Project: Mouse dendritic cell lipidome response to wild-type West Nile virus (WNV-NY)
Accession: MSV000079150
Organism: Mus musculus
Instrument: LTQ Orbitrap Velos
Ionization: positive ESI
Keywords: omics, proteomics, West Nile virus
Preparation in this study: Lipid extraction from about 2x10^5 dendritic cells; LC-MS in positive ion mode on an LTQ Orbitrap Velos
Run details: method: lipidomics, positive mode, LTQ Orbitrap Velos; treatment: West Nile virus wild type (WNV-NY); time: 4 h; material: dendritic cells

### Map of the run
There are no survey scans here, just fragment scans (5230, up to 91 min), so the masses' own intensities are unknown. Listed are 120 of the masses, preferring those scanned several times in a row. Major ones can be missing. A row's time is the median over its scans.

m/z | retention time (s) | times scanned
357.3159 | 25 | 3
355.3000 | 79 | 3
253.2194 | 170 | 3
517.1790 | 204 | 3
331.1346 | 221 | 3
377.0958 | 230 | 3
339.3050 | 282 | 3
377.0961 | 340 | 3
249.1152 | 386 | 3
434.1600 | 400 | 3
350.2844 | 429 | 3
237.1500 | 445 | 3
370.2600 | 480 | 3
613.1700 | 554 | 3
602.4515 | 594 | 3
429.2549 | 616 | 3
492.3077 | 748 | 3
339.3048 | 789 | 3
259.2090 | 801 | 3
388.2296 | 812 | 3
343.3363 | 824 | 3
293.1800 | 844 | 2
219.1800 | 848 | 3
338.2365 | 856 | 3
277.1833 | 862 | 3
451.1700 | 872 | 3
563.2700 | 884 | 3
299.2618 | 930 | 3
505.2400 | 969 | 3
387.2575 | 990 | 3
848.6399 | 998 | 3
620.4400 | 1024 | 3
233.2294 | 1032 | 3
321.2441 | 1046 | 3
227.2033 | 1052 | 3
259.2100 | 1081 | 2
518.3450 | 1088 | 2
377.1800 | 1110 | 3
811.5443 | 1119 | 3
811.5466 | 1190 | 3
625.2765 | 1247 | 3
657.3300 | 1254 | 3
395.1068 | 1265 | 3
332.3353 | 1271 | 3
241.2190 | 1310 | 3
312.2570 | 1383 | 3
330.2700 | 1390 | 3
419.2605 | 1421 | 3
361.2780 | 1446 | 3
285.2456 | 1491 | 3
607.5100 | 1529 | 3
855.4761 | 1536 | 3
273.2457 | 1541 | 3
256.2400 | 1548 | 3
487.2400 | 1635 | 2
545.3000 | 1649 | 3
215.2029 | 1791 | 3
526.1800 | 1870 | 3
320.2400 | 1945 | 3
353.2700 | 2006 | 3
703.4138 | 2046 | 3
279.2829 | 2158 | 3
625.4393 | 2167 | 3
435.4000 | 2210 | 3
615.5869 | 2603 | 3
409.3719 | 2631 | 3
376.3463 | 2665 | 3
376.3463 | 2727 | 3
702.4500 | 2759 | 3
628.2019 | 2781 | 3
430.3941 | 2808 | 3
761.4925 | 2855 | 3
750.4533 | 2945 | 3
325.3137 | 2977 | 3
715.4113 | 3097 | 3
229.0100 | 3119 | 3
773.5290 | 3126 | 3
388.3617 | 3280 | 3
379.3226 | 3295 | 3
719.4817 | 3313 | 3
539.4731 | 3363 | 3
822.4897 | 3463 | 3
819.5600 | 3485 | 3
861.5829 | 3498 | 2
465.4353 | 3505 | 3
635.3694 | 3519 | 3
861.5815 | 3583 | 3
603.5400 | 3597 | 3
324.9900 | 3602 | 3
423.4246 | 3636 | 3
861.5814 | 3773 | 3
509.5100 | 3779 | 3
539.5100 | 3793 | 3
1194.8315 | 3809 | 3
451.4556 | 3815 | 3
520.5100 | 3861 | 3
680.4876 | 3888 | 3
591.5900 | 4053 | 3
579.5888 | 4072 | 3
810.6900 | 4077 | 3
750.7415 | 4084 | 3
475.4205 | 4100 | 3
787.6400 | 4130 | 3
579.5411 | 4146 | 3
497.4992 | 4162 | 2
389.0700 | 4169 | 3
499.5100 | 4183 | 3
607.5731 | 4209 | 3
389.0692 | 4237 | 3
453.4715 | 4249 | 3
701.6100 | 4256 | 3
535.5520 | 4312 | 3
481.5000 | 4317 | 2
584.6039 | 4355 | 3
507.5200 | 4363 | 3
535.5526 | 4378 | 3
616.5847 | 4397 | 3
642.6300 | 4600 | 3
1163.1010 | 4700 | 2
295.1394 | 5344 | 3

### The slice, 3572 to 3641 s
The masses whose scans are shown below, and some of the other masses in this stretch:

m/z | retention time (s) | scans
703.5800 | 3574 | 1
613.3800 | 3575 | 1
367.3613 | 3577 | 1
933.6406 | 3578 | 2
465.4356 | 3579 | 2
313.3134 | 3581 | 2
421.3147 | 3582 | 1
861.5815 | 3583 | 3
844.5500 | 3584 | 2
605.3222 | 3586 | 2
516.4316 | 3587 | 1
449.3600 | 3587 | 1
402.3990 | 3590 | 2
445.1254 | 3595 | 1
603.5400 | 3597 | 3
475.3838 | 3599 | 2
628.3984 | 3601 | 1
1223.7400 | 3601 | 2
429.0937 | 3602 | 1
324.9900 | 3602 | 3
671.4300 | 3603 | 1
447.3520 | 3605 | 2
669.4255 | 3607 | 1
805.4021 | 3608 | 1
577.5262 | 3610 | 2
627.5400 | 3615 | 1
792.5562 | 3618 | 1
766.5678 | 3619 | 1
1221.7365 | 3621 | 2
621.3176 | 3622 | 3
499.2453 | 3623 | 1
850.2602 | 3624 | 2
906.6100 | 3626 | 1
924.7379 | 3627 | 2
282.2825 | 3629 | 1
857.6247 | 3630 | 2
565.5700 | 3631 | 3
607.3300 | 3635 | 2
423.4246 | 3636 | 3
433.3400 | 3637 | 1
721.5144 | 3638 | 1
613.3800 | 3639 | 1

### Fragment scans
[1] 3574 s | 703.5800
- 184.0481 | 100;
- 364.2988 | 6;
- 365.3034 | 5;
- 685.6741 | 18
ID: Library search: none. Tentative formulas, best first: C39H80N2O6P+ 0.09.

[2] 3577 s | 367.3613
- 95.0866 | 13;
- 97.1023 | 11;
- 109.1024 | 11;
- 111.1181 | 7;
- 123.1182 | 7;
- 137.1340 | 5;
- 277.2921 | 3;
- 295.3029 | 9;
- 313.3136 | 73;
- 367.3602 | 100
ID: The ion is C24H47O2+. Likely class: Fatty Acyls.

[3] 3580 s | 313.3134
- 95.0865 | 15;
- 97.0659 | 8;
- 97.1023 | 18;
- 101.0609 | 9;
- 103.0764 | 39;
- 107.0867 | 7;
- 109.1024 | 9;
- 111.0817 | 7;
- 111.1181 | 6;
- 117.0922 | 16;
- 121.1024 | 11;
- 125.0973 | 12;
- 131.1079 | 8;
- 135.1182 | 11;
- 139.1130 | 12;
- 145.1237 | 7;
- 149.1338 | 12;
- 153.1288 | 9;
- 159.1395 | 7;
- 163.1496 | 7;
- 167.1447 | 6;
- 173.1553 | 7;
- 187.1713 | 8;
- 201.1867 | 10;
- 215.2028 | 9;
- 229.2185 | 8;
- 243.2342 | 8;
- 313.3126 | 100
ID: The ion is C20H41O2+. Likely class: Fatty Acyls.

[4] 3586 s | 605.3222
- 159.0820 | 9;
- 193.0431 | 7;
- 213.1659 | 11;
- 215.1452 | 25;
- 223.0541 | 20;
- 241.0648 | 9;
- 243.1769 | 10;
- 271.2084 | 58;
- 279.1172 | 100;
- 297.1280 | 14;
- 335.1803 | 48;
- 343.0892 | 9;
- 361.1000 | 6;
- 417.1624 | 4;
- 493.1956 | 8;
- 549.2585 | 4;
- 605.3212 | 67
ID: [M+H]+ of C33H50O6P2: Bis (2,4-di-tert-butylphenyl) pentaerythritol diphosphite, CC(C)(C)c1ccc(OP2OCC3(CO2)COP(Oc2ccc(C(C)(C)C)cc2C(C)(C)C)OC3)c(C(C)(C)C)c1, or an isomer much like it. Likely class: Benzene and substituted derivatives.
Chance of each structure for C33H50O6P2 [M+H]+: Bis (2,4-di-tert-butylphenyl) pentaerythritol diphosphite, CC(C)(C)c1ccc(OP2OCC3(CO2)COP(Oc2ccc(C(C)(C)C)cc2C(C)(C)C)OC3)c(C(C)(C)C)c1: 41%; other: 59%

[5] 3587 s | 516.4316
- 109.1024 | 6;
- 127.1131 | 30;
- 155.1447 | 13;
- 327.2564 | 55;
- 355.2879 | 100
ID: Likely formula C29H54O6 ([M+NH4]+, ion C29H58NO6+). Likely class: Glycerolipids.

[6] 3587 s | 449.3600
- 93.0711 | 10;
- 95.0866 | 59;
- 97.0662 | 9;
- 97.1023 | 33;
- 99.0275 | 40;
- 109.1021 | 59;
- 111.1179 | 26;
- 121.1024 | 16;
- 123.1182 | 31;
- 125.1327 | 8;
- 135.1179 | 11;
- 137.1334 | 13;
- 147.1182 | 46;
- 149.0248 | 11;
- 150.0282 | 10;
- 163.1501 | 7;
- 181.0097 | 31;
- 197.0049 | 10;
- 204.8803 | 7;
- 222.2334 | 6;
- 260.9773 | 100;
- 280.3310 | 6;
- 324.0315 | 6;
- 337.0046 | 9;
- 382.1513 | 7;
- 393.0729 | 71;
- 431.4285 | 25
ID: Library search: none. Formula: undetermined. Fragments with one fitting formula: 125.1327 C9H17+, 111.1179 C8H15+, 97.1023 C7H13+.

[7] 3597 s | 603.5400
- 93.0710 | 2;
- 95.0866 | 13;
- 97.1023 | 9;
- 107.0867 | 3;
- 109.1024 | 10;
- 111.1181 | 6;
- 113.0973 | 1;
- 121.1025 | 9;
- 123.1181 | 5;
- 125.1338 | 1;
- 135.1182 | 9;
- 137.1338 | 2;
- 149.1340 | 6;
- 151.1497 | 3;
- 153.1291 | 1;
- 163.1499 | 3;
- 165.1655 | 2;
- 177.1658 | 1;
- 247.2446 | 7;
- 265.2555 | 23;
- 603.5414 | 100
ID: Likely formula C39H72O5 ([M+H-H2O]+, ion C39H71O4+). Likely class: Glycerolipids.

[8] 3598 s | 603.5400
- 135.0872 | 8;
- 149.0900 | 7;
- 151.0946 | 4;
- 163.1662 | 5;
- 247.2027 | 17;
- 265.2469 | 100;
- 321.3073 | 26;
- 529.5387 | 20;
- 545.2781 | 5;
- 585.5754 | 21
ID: Tentative composition C39H71O4+. Some main peaks are unassigned, so the spectrum may be mixed.

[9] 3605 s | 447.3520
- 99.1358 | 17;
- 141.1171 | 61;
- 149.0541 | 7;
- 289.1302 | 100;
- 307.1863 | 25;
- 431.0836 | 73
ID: Tentative composition C28H47O4+. A better scan would help confirm this. Some main peaks are unassigned, so the spectrum may be mixed.

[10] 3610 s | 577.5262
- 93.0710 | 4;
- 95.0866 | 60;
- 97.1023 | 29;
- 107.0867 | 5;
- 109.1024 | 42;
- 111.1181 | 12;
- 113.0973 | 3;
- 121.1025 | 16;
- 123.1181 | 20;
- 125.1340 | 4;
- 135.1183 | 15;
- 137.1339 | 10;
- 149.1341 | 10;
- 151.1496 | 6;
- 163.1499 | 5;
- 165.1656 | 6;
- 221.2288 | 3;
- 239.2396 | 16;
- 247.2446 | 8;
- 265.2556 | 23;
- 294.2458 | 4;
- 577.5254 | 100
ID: Likely formula C37H70O5 ([M+H-H2O]+, ion C37H69O4+). Likely class: Glycerolipids.

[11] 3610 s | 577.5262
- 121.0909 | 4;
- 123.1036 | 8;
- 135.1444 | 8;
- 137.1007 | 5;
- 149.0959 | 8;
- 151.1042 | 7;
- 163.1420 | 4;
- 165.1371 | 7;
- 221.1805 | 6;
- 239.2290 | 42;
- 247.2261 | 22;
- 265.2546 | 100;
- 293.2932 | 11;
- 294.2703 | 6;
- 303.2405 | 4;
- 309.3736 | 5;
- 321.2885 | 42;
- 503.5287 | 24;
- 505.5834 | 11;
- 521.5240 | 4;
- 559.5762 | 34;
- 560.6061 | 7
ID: The ion is C37H69O4+. A better scan would help confirm this.

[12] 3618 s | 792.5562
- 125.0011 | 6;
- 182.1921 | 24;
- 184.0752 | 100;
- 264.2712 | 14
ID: Formula only (level 4): ion C45H79NO8P+; adduct uncertain.

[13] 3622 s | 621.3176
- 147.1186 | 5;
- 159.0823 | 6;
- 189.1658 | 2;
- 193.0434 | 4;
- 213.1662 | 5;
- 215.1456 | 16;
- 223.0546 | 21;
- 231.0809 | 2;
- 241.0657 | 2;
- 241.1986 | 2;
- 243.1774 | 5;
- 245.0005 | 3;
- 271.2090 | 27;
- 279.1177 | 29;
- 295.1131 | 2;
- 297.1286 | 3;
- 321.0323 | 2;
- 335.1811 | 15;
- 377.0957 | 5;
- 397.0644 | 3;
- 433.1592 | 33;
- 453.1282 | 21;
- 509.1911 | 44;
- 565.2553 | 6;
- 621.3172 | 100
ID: Likely formula C33H50O7P2 ([M+H]+, ion C33H51O7P2+). Likely class: Benzene and substituted derivatives.

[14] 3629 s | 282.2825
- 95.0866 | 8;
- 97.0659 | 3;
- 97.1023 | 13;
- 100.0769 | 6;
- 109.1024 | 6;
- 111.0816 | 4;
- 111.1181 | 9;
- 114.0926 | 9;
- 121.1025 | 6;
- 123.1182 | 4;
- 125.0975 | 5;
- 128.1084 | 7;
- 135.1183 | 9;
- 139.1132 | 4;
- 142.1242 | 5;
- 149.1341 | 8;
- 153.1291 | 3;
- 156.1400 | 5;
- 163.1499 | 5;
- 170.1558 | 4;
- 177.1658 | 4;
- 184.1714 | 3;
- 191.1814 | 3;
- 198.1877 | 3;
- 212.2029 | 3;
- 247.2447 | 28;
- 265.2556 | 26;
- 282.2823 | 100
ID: The ion is C18H36NO+. Likely class: Fatty Acyls. May be an in-source fragment.

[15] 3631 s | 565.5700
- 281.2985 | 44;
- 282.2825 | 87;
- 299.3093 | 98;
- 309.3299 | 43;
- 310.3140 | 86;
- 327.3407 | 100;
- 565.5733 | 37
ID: Likely N-[2-(hexadecanoylamino)ethyl]octadecanamide, CCCCCCCCCCCCCCCCCC(=O)NCCNC(=O)CCCCCCCCCCCCCCC or a close isomer (C36H72N2O2, [M+H]+). Likely class: Fatty Acyls.

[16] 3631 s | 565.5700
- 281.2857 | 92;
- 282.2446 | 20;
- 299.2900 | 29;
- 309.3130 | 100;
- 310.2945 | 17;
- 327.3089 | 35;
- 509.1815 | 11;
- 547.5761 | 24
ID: The ion is C36H73N2O2+. A better scan would help confirm this.

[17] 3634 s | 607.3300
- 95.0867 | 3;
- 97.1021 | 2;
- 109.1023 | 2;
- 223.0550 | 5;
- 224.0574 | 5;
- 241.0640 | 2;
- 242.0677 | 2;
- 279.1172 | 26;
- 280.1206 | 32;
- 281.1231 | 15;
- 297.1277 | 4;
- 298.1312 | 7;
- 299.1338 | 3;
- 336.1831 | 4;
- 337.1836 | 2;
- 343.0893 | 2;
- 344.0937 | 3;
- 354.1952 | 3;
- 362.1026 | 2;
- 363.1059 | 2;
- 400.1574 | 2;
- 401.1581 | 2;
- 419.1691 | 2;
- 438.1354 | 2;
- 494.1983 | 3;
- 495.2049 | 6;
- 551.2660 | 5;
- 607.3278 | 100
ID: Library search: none. Formula: undetermined. Neutral losses: C4H8 to 551.2660. Fragments with one fitting formula: 97.1021 C7H13+.

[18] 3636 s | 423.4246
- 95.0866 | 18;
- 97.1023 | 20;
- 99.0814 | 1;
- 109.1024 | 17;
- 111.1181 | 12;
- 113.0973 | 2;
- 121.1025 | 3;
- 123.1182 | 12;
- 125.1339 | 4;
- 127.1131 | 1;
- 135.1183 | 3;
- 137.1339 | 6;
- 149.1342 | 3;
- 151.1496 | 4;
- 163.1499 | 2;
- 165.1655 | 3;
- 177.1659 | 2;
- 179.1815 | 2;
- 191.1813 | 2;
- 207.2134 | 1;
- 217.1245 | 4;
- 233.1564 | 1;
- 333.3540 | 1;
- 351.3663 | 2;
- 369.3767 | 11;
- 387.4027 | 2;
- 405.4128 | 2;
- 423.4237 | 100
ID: Likely formula C28H54O2 ([M+H]+, ion C28H55O2+).

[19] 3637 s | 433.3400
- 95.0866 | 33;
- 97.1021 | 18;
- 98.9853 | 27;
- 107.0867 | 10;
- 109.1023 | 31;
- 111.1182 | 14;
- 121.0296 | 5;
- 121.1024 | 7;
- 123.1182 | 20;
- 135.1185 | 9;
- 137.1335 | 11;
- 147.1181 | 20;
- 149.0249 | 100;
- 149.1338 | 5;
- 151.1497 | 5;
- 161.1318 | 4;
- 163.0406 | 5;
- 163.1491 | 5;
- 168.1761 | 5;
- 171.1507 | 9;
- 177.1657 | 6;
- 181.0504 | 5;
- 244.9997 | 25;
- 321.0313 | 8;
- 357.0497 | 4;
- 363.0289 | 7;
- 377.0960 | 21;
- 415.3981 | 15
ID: Tentative composition C27H45O4+.

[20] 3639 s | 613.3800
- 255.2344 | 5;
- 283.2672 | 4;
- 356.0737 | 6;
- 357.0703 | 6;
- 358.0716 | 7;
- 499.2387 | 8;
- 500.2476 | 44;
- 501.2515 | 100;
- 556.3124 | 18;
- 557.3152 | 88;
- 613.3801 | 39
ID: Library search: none. Tentative formulas, best first: C36H53O8+ 0.16. Neutral losses: C4H8 to 557.3152.

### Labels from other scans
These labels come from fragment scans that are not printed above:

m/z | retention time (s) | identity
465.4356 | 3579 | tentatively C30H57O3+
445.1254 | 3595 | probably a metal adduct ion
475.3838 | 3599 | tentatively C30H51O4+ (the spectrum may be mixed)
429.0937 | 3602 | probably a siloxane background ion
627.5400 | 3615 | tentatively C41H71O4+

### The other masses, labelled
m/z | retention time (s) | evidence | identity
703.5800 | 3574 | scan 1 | unlabelled
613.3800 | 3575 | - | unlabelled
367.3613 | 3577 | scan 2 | C24H47O2+
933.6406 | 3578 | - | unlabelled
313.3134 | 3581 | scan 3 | C20H41O2+
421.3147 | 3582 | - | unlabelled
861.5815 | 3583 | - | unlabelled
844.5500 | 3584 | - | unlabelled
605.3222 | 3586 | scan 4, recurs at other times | Bis (2,4-di-tert-butylphenyl) pentaerythritol diphosphite or an isomer, C33H50O6P2 [M+H]+, usually a lab contaminant (perhaps background, or a peak's tail)
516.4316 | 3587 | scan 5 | probably C29H54O6 [M+NH4]+
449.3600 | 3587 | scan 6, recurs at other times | unlabelled (perhaps background, or a peak's tail)
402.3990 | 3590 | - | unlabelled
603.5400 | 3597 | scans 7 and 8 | probably C39H72O5 [M+H-H2O]+
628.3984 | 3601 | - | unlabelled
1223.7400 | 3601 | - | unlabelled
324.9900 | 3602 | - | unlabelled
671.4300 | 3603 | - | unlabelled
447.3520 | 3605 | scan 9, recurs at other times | tentatively C28H47O4+ (the spectrum may be mixed) (perhaps background, or a peak's tail)
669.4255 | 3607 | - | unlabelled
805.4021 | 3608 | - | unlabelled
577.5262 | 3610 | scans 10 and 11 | probably C37H70O5 [M+H-H2O]+
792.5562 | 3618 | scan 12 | C45H79NO8P+
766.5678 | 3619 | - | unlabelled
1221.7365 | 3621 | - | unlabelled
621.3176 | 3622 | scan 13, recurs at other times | probably C33H50O7P2 [M+H]+ (perhaps background, or a peak's tail)
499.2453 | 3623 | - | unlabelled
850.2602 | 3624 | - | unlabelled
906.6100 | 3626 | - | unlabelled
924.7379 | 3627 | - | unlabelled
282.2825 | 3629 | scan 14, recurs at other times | C18H36NO+ (perhaps background, or a peak's tail)
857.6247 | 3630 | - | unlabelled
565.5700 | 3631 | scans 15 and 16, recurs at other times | likely N-[2-(hexadecanoylamino)ethyl]octadecanamide or an isomer, C36H72N2O2 [M+H]+, usually a lab contaminant (perhaps background, or a peak's tail)
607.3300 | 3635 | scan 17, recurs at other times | unlabelled (perhaps background, or a peak's tail)
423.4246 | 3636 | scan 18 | probably C28H54O2 [M+H]+
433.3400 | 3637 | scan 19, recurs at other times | tentatively C27H45O4+ (perhaps background, or a peak's tail)
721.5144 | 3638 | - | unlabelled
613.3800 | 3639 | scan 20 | unlabelled